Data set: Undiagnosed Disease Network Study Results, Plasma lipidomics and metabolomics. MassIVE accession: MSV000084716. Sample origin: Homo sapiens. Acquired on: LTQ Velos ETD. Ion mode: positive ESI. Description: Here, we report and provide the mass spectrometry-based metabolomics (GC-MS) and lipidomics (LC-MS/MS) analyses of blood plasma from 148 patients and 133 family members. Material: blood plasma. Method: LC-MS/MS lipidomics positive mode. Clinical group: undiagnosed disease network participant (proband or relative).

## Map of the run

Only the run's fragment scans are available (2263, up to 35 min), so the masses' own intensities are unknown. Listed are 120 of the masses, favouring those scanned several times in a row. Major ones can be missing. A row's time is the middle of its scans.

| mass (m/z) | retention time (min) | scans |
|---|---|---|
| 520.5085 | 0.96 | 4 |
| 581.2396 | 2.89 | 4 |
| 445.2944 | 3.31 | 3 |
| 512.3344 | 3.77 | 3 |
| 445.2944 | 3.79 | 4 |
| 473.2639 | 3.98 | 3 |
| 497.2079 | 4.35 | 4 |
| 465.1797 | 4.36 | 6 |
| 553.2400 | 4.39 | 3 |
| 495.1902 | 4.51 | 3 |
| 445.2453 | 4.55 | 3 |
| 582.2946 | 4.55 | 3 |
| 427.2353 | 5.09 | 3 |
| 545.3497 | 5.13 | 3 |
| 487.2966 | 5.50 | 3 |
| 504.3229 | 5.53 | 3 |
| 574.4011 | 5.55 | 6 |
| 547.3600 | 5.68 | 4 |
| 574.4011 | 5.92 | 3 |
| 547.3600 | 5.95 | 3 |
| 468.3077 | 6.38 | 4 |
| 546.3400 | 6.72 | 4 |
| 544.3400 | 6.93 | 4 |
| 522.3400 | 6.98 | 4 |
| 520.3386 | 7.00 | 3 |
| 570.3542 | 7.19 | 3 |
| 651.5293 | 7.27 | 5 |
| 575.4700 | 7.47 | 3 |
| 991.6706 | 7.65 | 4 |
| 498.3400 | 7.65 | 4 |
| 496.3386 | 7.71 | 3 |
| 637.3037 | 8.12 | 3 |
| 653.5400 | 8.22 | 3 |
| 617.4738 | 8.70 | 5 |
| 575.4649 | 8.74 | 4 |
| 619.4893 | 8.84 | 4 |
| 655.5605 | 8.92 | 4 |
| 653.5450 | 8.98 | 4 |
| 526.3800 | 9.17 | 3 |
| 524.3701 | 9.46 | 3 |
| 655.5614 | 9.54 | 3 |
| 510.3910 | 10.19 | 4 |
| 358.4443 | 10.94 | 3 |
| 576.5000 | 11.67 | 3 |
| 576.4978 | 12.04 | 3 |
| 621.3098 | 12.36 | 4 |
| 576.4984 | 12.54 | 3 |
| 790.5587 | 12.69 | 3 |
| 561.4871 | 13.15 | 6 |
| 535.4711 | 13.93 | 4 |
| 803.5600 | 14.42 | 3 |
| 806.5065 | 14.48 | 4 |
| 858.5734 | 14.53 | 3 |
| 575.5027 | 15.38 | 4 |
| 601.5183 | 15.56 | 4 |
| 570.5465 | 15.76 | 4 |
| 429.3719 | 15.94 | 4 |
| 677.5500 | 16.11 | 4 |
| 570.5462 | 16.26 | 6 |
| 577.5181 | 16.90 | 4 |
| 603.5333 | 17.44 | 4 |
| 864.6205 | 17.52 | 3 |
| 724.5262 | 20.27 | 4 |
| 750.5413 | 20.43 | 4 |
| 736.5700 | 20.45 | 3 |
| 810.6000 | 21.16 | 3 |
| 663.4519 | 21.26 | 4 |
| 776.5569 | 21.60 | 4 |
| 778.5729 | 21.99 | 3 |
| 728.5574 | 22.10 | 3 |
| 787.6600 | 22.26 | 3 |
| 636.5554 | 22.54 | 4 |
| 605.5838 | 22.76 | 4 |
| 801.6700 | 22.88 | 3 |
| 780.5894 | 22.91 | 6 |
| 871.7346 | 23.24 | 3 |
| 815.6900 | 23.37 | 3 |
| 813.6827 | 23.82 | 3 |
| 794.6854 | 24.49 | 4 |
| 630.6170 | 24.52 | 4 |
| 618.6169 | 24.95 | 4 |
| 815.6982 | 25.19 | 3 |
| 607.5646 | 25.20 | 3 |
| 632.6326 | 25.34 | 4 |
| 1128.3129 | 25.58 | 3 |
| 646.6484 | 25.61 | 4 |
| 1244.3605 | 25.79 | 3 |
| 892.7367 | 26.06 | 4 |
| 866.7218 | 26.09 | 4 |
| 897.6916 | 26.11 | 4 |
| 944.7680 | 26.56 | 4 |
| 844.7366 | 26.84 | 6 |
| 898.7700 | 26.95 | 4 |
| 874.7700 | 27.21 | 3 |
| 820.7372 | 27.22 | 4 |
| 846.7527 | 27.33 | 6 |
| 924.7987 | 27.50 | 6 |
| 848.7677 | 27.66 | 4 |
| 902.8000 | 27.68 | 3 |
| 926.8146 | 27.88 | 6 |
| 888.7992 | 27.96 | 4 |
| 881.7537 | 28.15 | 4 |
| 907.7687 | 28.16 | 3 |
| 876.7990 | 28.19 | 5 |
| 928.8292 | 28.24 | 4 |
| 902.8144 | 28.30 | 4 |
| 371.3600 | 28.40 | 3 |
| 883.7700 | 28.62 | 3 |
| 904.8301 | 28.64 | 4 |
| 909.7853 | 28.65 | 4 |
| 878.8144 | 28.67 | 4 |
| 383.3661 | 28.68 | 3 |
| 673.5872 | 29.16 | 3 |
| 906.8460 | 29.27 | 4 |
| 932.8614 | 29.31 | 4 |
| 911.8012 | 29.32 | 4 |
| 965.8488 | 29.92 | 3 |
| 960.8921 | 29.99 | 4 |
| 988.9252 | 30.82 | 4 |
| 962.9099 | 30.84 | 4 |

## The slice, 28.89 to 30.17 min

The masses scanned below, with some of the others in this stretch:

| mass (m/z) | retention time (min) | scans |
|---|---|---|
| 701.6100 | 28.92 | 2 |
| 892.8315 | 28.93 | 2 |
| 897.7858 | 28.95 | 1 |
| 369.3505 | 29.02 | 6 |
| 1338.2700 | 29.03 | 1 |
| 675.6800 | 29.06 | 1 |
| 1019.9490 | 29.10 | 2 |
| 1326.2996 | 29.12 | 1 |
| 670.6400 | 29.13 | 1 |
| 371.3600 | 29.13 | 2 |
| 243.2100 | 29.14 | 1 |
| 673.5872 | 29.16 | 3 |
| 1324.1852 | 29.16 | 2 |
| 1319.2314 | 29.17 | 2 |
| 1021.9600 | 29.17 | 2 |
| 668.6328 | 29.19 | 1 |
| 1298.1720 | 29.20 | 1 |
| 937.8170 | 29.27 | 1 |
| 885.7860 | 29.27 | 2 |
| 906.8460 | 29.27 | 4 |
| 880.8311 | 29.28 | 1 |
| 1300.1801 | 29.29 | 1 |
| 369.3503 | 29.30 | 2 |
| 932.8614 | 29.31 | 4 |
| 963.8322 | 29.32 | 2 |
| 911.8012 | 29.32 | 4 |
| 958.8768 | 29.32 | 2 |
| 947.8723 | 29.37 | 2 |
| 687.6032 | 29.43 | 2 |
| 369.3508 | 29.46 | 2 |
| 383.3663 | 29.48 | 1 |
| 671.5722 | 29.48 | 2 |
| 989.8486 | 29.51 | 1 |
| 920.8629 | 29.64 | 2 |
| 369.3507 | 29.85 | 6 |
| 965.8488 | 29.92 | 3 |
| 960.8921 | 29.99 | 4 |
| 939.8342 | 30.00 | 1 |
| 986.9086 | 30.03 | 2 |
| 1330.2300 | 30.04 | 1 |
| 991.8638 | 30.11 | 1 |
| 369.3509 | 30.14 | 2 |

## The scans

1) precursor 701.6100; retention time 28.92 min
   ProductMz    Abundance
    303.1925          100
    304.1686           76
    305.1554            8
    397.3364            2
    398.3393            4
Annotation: Ion formula probably C47H80NaO2+. What was isolated is the M+2 isotope of that ion.

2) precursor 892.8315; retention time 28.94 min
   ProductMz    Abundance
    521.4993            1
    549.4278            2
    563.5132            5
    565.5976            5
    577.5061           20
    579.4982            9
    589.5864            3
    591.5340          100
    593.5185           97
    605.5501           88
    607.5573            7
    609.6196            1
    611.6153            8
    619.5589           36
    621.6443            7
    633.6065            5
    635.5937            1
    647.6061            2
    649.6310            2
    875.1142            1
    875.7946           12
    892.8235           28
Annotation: Ion formula C56H110NO6+; adduct and structure open. Likely class: Glycerolipids.
Fragment ions: 577.5061 = C36H67NO4+•; 579.4982 = C36H67O5+; 591.5340 = C38H71O4+; 605.5501 = C39H73O4+; 892.8235 = C56H110NO6+ (precursor)

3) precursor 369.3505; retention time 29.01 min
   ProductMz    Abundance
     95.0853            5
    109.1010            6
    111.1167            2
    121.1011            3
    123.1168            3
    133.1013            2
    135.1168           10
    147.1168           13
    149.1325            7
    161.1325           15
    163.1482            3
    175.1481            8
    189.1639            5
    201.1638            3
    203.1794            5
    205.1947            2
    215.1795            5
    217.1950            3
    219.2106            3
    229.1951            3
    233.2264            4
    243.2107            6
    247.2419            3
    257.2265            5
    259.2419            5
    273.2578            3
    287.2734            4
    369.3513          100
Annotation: Ion formula C27H45+; adduct and structure open. Likely class: Steroids and steroid derivatives.
Fragment ions: 95.0853 = C7H11+; 109.1010 = C8H13+; 111.1167 = C8H15+; 121.1011 = C9H13+; 123.1168 = C9H15+; 133.1013 = C10H13+; 135.1168 = C10H15+; 147.1168 = C11H15+; 149.1325 = C11H17+; 161.1325 = C12H17+; 163.1482 = C12H19+; 175.1481 = C13H19+; 189.1639 = C14H21+; 201.1638 = C15H21+; 203.1794 = C15H23+; 205.1947 = C15H25+; 215.1795 = C16H23+; 217.1950 = C16H25+; 219.2106 = C16H27+; 229.1951 = C17H25+; 233.2264 = C17H29+; 243.2107 = C18H27+; 247.2419 = C18H31+; 257.2265 = C19H29+; 259.2419 = C19H31+; 273.2578 = C20H33+; 287.2734 = C21H35+; 369.3513 = C27H45+ (precursor)

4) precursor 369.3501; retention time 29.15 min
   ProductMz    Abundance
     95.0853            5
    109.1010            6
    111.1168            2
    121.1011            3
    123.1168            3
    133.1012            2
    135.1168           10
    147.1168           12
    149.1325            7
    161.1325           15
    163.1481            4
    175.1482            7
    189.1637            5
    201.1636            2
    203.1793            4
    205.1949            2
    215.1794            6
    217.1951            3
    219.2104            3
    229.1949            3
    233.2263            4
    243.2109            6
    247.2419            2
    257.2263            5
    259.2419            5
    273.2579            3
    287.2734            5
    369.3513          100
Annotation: Ion formula C27H45+; adduct and structure open. Likely class: Steroids and steroid derivatives.
Fragment ions: 95.0853 = C7H11+; 109.1010 = C8H13+; 111.1168 = C8H15+; 121.1011 = C9H13+; 123.1168 = C9H15+; 133.1012 = C10H13+; 135.1168 = C10H15+; 147.1168 = C11H15+; 149.1325 = C11H17+; 161.1325 = C12H17+; 163.1481 = C12H19+; 175.1482 = C13H19+; 189.1637 = C14H21+; 201.1636 = C15H21+; 203.1793 = C15H23+; 205.1949 = C15H25+; 215.1794 = C16H23+; 217.1951 = C16H25+; 219.2104 = C16H27+; 229.1949 = C17H25+; 233.2263 = C17H29+; 243.2109 = C18H27+; 247.2419 = C18H31+; 257.2263 = C19H29+; 259.2419 = C19H31+; 273.2579 = C20H33+; 287.2734 = C21H35+; 369.3513 = C27H45+ (precursor)

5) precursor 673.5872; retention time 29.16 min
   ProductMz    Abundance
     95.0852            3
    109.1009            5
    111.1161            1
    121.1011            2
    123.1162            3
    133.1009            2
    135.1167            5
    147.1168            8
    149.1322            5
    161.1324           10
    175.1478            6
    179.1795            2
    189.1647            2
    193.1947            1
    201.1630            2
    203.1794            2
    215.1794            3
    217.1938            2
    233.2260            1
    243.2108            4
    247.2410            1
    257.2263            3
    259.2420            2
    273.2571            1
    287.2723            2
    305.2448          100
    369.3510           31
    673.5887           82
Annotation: Likely formula C45H78O2 ([M+Na]+, ion C45H78NaO2+). Likely class: Steroids and steroid derivatives.
Fragment ions: 109.1009 = C8H13+; 135.1167 = C10H15+; 147.1168 = C11H15+; 149.1322 = C11H17+; 161.1324 = C12H17+; 175.1478 = C13H19+; 305.2448 = C18H34NaO2+; 369.3510 = C27H45+; 673.5887 = C45H78NaO2+ (precursor)

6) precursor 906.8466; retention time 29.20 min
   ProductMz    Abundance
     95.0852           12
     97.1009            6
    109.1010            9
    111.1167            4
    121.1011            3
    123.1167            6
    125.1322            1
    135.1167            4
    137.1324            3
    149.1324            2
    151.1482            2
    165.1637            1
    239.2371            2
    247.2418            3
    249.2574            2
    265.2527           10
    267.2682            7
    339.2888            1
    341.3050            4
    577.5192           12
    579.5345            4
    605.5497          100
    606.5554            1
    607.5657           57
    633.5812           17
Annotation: triacylglycerol; TG 54:1; C57H108O6; [M+NH4]+.
Fragment ions: 95.0852 = C7H11+; 97.1009 = C7H13+; 109.1010 = C8H13+; 111.1167 = C8H15+; 123.1167 = C9H15+; 265.2527 = C18H33O+; 267.2682 = C18H35O+; 577.5192 = C37H69O4+; 605.5497 = C39H73O4+; 607.5657 = C39H75O4+; 633.5812 = C41H77O4+

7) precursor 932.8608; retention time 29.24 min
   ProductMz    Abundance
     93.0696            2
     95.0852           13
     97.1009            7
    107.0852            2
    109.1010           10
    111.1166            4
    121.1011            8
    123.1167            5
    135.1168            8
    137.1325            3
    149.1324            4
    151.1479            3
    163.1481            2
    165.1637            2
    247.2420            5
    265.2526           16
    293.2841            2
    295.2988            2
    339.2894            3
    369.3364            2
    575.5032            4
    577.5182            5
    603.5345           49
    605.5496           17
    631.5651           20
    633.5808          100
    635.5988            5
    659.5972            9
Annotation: Lipid: TG 56:2 (C59H110O6, [M+NH4]+). Sum composition; the individual chains are not resolved.
Fragment ions: 95.0852 = C7H11+; 97.1009 = C7H13+; 109.1010 = C8H13+; 111.1166 = C8H15+; 121.1011 = C9H13+; 123.1167 = C9H15+; 135.1168 = C10H15+; 149.1324 = C11H17+; 247.2420 = C18H31+; 265.2526 = C18H33O+; 577.5182 = C37H69O4+; 603.5345 = C39H71O4+; 605.5496 = C39H73O4+; 631.5651 = C41H75O4+; 633.5808 = C41H77O4+; 635.5988 = C41H79O4+; 659.5972 = C43H79O4+

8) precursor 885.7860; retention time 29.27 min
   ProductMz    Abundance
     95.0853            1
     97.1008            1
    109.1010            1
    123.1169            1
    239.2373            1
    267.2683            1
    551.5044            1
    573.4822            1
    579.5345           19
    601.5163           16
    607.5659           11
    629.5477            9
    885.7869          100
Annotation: Likely formula C55H106O6 ([M+Na]+, ion C55H106NaO6+). Likely class: Glycerolipids.
Fragment ions: 95.0853 = C7H11+; 109.1010 = C8H13+; 123.1169 = C9H15+; 239.2373 = C16H31O+; 267.2683 = C18H35O+; 551.5044 = C35H67O4+; 579.5345 = C37H71O4+; 601.5163 = C37H70NaO4+; 607.5659 = C39H75O4+; 629.5477 = C39H74NaO4+; 885.7869 = C55H106NaO6+ (precursor)

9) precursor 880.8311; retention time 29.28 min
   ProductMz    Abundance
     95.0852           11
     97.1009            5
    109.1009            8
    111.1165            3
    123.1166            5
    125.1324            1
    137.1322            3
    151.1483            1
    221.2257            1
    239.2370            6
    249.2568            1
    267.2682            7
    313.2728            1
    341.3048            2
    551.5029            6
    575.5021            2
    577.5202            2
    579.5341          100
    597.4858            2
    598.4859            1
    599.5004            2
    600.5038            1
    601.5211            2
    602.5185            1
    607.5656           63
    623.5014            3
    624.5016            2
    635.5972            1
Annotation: Elutes with scan 8, and together they fit one molecule, C55H106O6, as [M+Na]+ there and [M+NH4]+ here. Level 3: TG 52:0 | C55H106O6 | [M+NH4]+.
Fragment ions: 95.0852 = C7H11+; 97.1009 = C7H13+; 109.1009 = C8H13+; 123.1166 = C9H15+; 239.2370 = C16H31O+; 267.2682 = C18H35O+; 551.5029 = C35H67O4+; 579.5341 = C37H71O4+; 607.5656 = C39H75O4+

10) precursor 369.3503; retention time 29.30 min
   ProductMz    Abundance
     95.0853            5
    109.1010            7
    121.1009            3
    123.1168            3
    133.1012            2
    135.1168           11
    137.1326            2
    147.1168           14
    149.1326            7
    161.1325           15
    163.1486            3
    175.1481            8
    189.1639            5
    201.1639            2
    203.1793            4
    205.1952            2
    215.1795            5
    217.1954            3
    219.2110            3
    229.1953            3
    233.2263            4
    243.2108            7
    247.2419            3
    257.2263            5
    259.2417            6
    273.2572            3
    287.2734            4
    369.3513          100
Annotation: Ion formula C27H45+; adduct and structure open. Likely class: Steroids and steroid derivatives.
Fragment ions: 95.0853 = C7H11+; 109.1010 = C8H13+; 121.1009 = C9H13+; 123.1168 = C9H15+; 133.1012 = C10H13+; 135.1168 = C10H15+; 137.1326 = C10H17+; 147.1168 = C11H15+; 149.1326 = C11H17+; 161.1325 = C12H17+; 163.1486 = C12H19+; 175.1481 = C13H19+; 189.1639 = C14H21+; 201.1639 = C15H21+; 203.1793 = C15H23+; 205.1952 = C15H25+; 215.1795 = C16H23+; 217.1954 = C16H25+; 219.2110 = C16H27+; 229.1953 = C17H25+; 233.2263 = C17H29+; 243.2108 = C18H27+; 247.2419 = C18H31+; 257.2263 = C19H29+; 259.2417 = C19H31+; 273.2572 = C20H33+; 287.2734 = C21H35+; 369.3513 = C27H45+ (precursor)

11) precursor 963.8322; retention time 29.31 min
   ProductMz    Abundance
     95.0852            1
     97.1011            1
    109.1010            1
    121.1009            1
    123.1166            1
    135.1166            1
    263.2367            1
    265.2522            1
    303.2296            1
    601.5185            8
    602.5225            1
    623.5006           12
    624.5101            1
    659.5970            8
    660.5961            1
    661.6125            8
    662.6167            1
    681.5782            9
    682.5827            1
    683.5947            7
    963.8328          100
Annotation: Ion formula probably C61H112NaO6+.
Fragment ions: 95.0852 = C7H11+; 97.1011 = C7H13+; 109.1010 = C8H13+; 121.1009 = C9H13+; 123.1166 = C9H15+; 135.1166 = C10H15+; 263.2367 = C18H31O+; 265.2522 = C18H33O+; 303.2296 = C18H32NaO2+; 601.5185 = C39H69O4+; 623.5006 = C39H68NaO4+; 659.5970 = C43H79O4+; 661.6125 = C43H81O4+; 681.5782 = C43H78NaO4+; 963.8328 = C61H112NaO6+ (precursor)

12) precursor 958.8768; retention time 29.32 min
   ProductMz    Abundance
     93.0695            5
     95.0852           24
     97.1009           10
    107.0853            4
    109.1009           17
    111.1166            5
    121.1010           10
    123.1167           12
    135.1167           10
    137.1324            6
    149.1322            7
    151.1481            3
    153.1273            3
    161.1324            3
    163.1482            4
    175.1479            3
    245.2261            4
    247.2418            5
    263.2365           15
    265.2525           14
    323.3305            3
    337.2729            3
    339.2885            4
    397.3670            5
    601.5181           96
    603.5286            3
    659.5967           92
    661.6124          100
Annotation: triacylglycerol; TG 58:3; C61H112O6; [M+NH4]+.
Fragment ions: 93.0695 = C7H9+; 95.0852 = C7H11+; 97.1009 = C7H13+; 107.0853 = C8H11+; 109.1009 = C8H13+; 111.1166 = C8H15+; 121.1010 = C9H13+; 123.1167 = C9H15+; 135.1167 = C10H15+; 137.1324 = C10H17+; 149.1322 = C11H17+; 163.1482 = C12H19+; 245.2261 = C18H29+; 247.2418 = C18H31+; 263.2365 = C18H31O+; 265.2525 = C18H33O+; 397.3670 = C25H49O3+; 601.5181 = C39H69O4+; 659.5967 = C43H79O4+; 661.6124 = C43H81O4+

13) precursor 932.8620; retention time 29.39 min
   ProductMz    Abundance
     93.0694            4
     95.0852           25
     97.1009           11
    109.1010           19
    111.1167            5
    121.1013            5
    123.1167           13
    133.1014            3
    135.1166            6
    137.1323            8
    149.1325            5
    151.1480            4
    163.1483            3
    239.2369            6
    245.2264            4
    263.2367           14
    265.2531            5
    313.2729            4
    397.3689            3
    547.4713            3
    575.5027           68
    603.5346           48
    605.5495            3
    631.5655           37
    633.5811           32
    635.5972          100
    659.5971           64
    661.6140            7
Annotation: triacylglycerol; TG 56:2; C59H110O6; [M+NH4]+.
Fragment ions: 93.0694 = C7H9+; 95.0852 = C7H11+; 97.1009 = C7H13+; 109.1010 = C8H13+; 111.1167 = C8H15+; 121.1013 = C9H13+; 123.1167 = C9H15+; 135.1166 = C10H15+; 137.1323 = C10H17+; 149.1325 = C11H17+; 239.2369 = C16H31O+; 245.2264 = C18H29+; 263.2367 = C18H31O+; 265.2531 = C18H33O+; 575.5027 = C37H67O4+; 603.5346 = C39H71O4+; 631.5655 = C41H75O4+; 633.5811 = C41H77O4+; 635.5972 = C41H79O4+; 659.5971 = C43H79O4+; 661.6140 = C43H81O4+

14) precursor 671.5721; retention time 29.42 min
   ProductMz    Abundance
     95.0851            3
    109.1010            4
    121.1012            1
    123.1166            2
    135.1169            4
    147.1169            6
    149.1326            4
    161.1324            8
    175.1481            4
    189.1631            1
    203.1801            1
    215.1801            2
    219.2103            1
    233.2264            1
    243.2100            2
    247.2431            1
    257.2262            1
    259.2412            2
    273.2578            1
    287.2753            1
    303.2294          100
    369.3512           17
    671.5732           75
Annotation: C45H76O2, [M+Na]+: CE 18:2 or an isomer (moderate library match). Belongs to cholesteryl ester.
Fragment ions: 121.1012 = C9H13+; 161.1324 = C12H17+; 259.2412 = C19H31+; 303.2294 = C18H32NaO2+; 369.3512 = C27H45+; 671.5732 = C45H76NaO2+ (precursor)

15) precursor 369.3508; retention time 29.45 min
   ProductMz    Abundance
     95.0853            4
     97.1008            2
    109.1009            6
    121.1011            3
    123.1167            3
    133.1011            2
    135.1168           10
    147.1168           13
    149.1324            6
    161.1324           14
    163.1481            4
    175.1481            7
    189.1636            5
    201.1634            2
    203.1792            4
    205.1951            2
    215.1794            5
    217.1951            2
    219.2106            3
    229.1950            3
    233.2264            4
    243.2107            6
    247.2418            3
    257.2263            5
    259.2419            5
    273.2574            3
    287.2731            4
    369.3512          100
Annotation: Ion formula C27H45+; adduct and structure open. Likely class: Steroids and steroid derivatives.
Fragment ions: 95.0853 = C7H11+; 97.1008 = C7H13+; 109.1009 = C8H13+; 121.1011 = C9H13+; 123.1167 = C9H15+; 133.1011 = C10H13+; 135.1168 = C10H15+; 147.1168 = C11H15+; 149.1324 = C11H17+; 161.1324 = C12H17+; 163.1481 = C12H19+; 175.1481 = C13H19+; 189.1636 = C14H21+; 201.1634 = C15H21+; 203.1792 = C15H23+; 205.1951 = C15H25+; 215.1794 = C16H23+; 217.1951 = C16H25+; 219.2106 = C16H27+; 229.1950 = C17H25+; 233.2264 = C17H29+; 243.2107 = C18H27+; 247.2418 = C18H31+; 257.2263 = C19H29+; 259.2419 = C19H31+; 273.2574 = C20H33+; 287.2731 = C21H35+; 369.3512 = C27H45+ (precursor)

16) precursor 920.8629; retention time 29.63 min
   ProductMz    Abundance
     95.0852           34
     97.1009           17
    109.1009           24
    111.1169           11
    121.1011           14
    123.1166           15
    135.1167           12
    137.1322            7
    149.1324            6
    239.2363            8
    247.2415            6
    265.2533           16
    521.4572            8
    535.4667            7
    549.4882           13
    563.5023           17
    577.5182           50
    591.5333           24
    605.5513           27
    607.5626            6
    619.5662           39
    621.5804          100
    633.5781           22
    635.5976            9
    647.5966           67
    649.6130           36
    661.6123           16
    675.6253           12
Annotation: Lipid: TG 55:1 (C58H110O6, [M+NH4]+).
Fragment ions: 95.0852 = C7H11+; 97.1009 = C7H13+; 109.1009 = C8H13+; 111.1169 = C8H15+; 121.1011 = C9H13+; 123.1166 = C9H15+; 135.1167 = C10H15+; 137.1322 = C10H17+; 149.1324 = C11H17+; 239.2363 = C16H31O+; 247.2415 = C18H31+; 265.2533 = C18H33O+; 521.4572 = C33H61O4+; 549.4882 = C35H65O4+; 563.5023 = C36H67O4+; 577.5182 = C37H69O4+; 591.5333 = C38H71O4+; 605.5513 = C39H73O4+; 619.5662 = C40H75O4+; 621.5804 = C40H77O4+; 635.5976 = C41H79O4+; 647.5966 = C42H79O4+; 649.6130 = C42H81O4+; 661.6123 = C43H81O4+

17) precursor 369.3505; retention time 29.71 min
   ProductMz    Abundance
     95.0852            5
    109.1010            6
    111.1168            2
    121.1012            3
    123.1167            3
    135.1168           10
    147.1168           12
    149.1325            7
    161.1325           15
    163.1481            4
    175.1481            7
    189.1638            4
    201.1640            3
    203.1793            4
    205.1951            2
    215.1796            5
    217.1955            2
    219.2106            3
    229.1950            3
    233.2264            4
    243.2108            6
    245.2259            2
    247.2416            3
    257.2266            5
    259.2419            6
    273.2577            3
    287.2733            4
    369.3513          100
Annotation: Ion formula C27H45+; adduct and structure open. Likely class: Steroids and steroid derivatives.
Fragment ions: 95.0852 = C7H11+; 109.1010 = C8H13+; 111.1168 = C8H15+; 121.1012 = C9H13+; 123.1167 = C9H15+; 135.1168 = C10H15+; 147.1168 = C11H15+; 149.1325 = C11H17+; 161.1325 = C12H17+; 163.1481 = C12H19+; 175.1481 = C13H19+; 189.1638 = C14H21+; 201.1640 = C15H21+; 203.1793 = C15H23+; 205.1951 = C15H25+; 215.1796 = C16H23+; 217.1955 = C16H25+; 219.2106 = C16H27+; 229.1950 = C17H25+; 233.2264 = C17H29+; 243.2108 = C18H27+; 245.2259 = C18H29+; 247.2416 = C18H31+; 257.2266 = C19H29+; 259.2419 = C19H31+; 273.2577 = C20H33+; 287.2733 = C21H35+; 369.3513 = C27H45+ (precursor)

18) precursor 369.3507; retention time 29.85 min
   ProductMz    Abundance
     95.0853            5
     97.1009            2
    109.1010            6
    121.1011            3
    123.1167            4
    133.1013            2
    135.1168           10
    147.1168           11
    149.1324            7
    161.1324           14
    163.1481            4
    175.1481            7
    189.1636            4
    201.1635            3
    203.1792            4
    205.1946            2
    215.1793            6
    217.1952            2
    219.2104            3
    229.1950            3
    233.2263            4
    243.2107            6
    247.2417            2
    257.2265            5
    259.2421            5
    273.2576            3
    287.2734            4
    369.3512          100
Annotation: Ion formula C27H45+; adduct and structure open. Likely class: Steroids and steroid derivatives.
Fragment ions: 95.0853 = C7H11+; 97.1009 = C7H13+; 109.1010 = C8H13+; 121.1011 = C9H13+; 123.1167 = C9H15+; 133.1013 = C10H13+; 135.1168 = C10H15+; 147.1168 = C11H15+; 149.1324 = C11H17+; 161.1324 = C12H17+; 163.1481 = C12H19+; 175.1481 = C13H19+; 189.1636 = C14H21+; 201.1635 = C15H21+; 203.1792 = C15H23+; 205.1946 = C15H25+; 215.1793 = C16H23+; 217.1952 = C16H25+; 219.2104 = C16H27+; 229.1950 = C17H25+; 233.2263 = C17H29+; 243.2107 = C18H27+; 247.2417 = C18H31+; 257.2265 = C19H29+; 259.2421 = C19H31+; 273.2576 = C20H33+; 287.2734 = C21H35+; 369.3512 = C27H45+ (precursor)

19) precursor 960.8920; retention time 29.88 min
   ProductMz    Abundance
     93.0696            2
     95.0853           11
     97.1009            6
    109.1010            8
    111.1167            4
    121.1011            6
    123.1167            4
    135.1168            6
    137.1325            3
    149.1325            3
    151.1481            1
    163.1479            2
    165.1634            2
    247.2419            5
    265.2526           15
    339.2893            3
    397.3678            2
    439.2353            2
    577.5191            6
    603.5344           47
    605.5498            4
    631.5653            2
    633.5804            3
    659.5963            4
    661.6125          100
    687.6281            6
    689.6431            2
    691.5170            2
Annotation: triacylglycerol; TG 58:2; C61H114O6; [M+NH4]+. Sum composition; the individual chains are not resolved.
Fragment ions: 95.0853 = C7H11+; 97.1009 = C7H13+; 109.1010 = C8H13+; 111.1167 = C8H15+; 121.1011 = C9H13+; 135.1168 = C10H15+; 247.2419 = C18H31+; 265.2526 = C18H33O+; 577.5191 = C37H69O4+; 603.5344 = C39H71O4+; 605.5498 = C39H73O4+; 659.5963 = C43H79O4+; 661.6125 = C43H81O4+; 687.6281 = C45H83O4+

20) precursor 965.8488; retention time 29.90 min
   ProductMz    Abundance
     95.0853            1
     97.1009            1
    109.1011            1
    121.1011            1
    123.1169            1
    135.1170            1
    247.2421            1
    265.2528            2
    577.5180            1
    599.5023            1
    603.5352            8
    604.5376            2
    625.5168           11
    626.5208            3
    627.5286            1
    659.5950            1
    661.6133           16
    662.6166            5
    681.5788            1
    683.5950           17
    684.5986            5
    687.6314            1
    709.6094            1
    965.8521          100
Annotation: Appears at about the same time as scan 19, and the two masses fit one molecule, C61H114O6, as [M+NH4]+ there and [M+Na]+ here. The ion is then C61H114NaO6+.
Fragment ions: 95.0853 = C7H11+; 109.1011 = C8H13+; 135.1170 = C10H15+; 247.2421 = C18H31+; 265.2528 = C18H33O+; 603.5352 = C39H71O4+; 625.5168 = C39H70NaO4+; 661.6133 = C43H81O4+; 709.6094 = C45H82NaO4+; 965.8521 = C61H114NaO6+ (precursor)

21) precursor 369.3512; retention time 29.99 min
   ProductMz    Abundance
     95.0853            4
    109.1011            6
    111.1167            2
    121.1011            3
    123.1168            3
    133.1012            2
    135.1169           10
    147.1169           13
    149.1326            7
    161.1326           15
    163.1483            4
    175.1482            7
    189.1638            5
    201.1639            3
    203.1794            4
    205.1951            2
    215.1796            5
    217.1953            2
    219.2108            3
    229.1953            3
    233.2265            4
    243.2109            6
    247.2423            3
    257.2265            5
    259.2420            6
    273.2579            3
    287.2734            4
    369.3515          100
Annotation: Ion formula C27H45+; adduct and structure open. Likely class: Steroids and steroid derivatives.
Fragment ions: 95.0853 = C7H11+; 109.1011 = C8H13+; 111.1167 = C8H15+; 121.1011 = C9H13+; 123.1168 = C9H15+; 133.1012 = C10H13+; 135.1169 = C10H15+; 147.1169 = C11H15+; 149.1326 = C11H17+; 161.1326 = C12H17+; 163.1483 = C12H19+; 175.1482 = C13H19+; 189.1638 = C14H21+; 201.1639 = C15H21+; 203.1794 = C15H23+; 205.1951 = C15H25+; 215.1796 = C16H23+; 217.1953 = C16H25+; 219.2108 = C16H27+; 229.1953 = C17H25+; 233.2265 = C17H29+; 243.2109 = C18H27+; 247.2423 = C18H31+; 257.2265 = C19H29+; 259.2420 = C19H31+; 273.2579 = C20H33+; 287.2734 = C21H35+; 369.3515 = C27H45+ (precursor)

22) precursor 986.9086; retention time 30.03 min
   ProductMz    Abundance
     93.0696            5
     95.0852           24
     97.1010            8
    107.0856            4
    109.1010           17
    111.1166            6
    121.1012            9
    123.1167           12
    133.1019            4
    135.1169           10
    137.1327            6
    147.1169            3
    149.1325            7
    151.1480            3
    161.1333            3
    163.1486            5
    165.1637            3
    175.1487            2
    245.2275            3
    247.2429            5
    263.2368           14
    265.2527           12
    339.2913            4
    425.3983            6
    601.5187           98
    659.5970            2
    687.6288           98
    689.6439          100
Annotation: [M+NH4]+ of TG 60:3, C63H116O6 (rule-based lipid annotation).
Fragment ions: 93.0696 = C7H9+; 95.0852 = C7H11+; 97.1010 = C7H13+; 107.0856 = C8H11+; 109.1010 = C8H13+; 111.1166 = C8H15+; 121.1012 = C9H13+; 123.1167 = C9H15+; 135.1169 = C10H15+; 137.1327 = C10H17+; 149.1325 = C11H17+; 163.1486 = C12H19+; 263.2368 = C18H31O+; 265.2527 = C18H33O+; 425.3983 = C27H53O3+; 601.5187 = C39H69O4+; 687.6288 = C45H83O4+; 689.6439 = C45H85O4+

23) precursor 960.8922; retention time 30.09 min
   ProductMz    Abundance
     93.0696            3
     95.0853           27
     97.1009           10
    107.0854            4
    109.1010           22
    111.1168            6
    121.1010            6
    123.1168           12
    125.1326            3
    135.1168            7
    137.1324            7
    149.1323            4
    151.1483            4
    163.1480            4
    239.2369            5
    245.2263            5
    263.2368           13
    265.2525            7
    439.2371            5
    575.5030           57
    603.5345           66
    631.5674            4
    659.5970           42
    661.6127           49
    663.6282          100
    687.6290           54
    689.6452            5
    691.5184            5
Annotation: Level 3: TG 58:2 | C61H114O6 | [M+NH4]+.
Fragment ions: 95.0853 = C7H11+; 97.1009 = C7H13+; 109.1010 = C8H13+; 111.1168 = C8H15+; 121.1010 = C9H13+; 123.1168 = C9H15+; 135.1168 = C10H15+; 137.1324 = C10H17+; 239.2369 = C16H31O+; 245.2263 = C18H29+; 263.2368 = C18H31O+; 265.2525 = C18H33O+; 575.5030 = C37H67O4+; 603.5345 = C39H71O4+; 659.5970 = C43H79O4+; 661.6127 = C43H81O4+; 663.6282 = C43H83O4+; 687.6290 = C45H83O4+; 689.6452 = C45H85O4+

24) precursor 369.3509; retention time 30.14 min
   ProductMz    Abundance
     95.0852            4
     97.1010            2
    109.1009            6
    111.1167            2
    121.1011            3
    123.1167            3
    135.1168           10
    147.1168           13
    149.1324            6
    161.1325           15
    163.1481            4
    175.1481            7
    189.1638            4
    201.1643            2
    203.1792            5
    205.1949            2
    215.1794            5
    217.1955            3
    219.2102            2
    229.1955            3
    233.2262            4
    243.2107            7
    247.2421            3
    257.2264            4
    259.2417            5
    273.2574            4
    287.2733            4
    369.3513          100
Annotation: Ion formula C27H45+; adduct and structure open. Likely class: Steroids and steroid derivatives.
Fragment ions: 95.0852 = C7H11+; 97.1010 = C7H13+; 109.1009 = C8H13+; 111.1167 = C8H15+; 121.1011 = C9H13+; 123.1167 = C9H15+; 135.1168 = C10H15+; 147.1168 = C11H15+; 149.1324 = C11H17+; 161.1325 = C12H17+; 163.1481 = C12H19+; 175.1481 = C13H19+; 189.1638 = C14H21+; 201.1643 = C15H21+; 203.1792 = C15H23+; 205.1949 = C15H25+; 215.1794 = C16H23+; 217.1955 = C16H25+; 219.2102 = C16H27+; 229.1955 = C17H25+; 233.2262 = C17H29+; 243.2107 = C18H27+; 247.2421 = C18H31+; 257.2264 = C19H29+; 259.2417 = C19H31+; 273.2574 = C20H33+; 287.2733 = C21H35+; 369.3513 = C27H45+ (precursor)

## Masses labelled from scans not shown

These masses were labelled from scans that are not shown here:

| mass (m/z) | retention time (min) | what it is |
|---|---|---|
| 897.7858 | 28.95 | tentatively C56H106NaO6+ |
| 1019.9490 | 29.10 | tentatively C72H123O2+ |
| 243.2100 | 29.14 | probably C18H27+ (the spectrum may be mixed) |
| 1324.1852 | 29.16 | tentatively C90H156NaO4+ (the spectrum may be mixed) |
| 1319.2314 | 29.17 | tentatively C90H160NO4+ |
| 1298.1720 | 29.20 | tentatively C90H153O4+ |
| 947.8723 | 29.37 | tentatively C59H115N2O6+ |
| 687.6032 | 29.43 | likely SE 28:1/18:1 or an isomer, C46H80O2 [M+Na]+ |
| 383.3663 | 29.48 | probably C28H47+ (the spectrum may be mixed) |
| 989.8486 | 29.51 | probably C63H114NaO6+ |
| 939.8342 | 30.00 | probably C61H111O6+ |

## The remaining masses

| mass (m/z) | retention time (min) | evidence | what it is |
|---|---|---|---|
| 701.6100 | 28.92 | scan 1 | perhaps an isotope peak of C47H80NaO2+ |
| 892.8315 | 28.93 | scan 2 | C56H110NO6+ |
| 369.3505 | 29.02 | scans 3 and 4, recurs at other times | C27H45+ (perhaps background, or a peak's tail) |
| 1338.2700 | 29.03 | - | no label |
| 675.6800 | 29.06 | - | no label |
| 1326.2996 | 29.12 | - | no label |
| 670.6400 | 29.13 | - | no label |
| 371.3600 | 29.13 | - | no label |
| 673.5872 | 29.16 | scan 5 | probably C45H78O2 [M+Na]+ |
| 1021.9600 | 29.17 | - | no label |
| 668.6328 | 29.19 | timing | probably [M+NH4]+ of the molecule that gives 673.5872 (C45H78O2) |
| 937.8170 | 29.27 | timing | probably [M+Na]+ of the molecule that gives 932.8614 (TG 56:2) |
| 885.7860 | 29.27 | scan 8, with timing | probably [M+Na]+ of the molecule that gives 880.8311 (TG 52:0) |
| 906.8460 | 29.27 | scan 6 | TG 54:1, C57H108O6 [M+NH4]+ |
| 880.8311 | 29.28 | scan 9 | TG 52:0, C55H106O6 [M+NH4]+ |
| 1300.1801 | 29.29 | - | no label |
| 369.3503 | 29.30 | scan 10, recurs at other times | C27H45+ (perhaps background, or a peak's tail) |
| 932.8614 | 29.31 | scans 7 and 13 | TG 56:2, C59H110O6 [M+NH4]+ |
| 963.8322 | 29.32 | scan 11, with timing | probably [M+Na]+ of the molecule that gives 958.8768 (TG 58:3) |
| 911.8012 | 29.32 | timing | probably [M+Na]+ of the molecule that gives 906.8460 (TG 54:1) |
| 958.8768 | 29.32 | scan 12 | TG 58:3, C61H112O6 [M+NH4]+ |
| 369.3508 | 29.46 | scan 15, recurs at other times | C27H45+ (perhaps background, or a peak's tail) |
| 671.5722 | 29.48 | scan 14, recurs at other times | tentatively CE 18:2 or an isomer, C45H76O2 [M+Na]+ (perhaps background, or a peak's tail) |
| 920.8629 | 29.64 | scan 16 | TG 55:1, C58H110O6 [M+NH4]+ |
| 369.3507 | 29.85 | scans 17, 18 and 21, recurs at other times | C27H45+ (perhaps background, or a peak's tail) |
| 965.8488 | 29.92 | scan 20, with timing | probably [M+Na]+ of the molecule that gives 960.8921 (TG 58:2) |
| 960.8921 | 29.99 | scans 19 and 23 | TG 58:2, C61H114O6 [M+NH4]+ |
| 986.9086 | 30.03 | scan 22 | TG 60:3, C63H116O6 [M+NH4]+ |
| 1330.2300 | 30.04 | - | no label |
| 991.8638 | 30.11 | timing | probably [M+Na]+ of the molecule that gives 986.9086 (TG 60:3) |
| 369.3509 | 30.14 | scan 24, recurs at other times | C27H45+ (perhaps background, or a peak's tail) |

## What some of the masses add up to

- At 29.16 min, 2 masses probably come from one molecule, C45H78O2: 673.5872 [M+Na]+ and 668.6328 [M+NH4]+.
- At 29.27 min, 2 masses probably come from one molecule, TG 54:1 (C57H108O6): 906.8460 [M+NH4]+ and 911.8012 [M+Na]+.
- At 29.28 min, 2 masses probably come from one molecule, TG 52:0 (C55H106O6): 880.8311 [M+NH4]+ and 885.7860 [M+Na]+.
- At 29.31 min, 2 masses probably come from one molecule, TG 56:2 (C59H110O6): 932.8614 [M+NH4]+ and 937.8170 [M+Na]+.
- At 29.32 min, 2 masses probably come from one molecule, TG 58:3 (C61H112O6): 958.8768 [M+NH4]+ and 963.8322 [M+Na]+.
- At 29.99 min, 2 masses probably come from one molecule, TG 58:2 (C61H114O6): 960.8921 [M+NH4]+ and 965.8488 [M+Na]+.
- At 30.03 min, 2 masses probably come from one molecule, TG 60:3 (C63H116O6): 986.9086 [M+NH4]+ and 991.8638 [M+Na]+.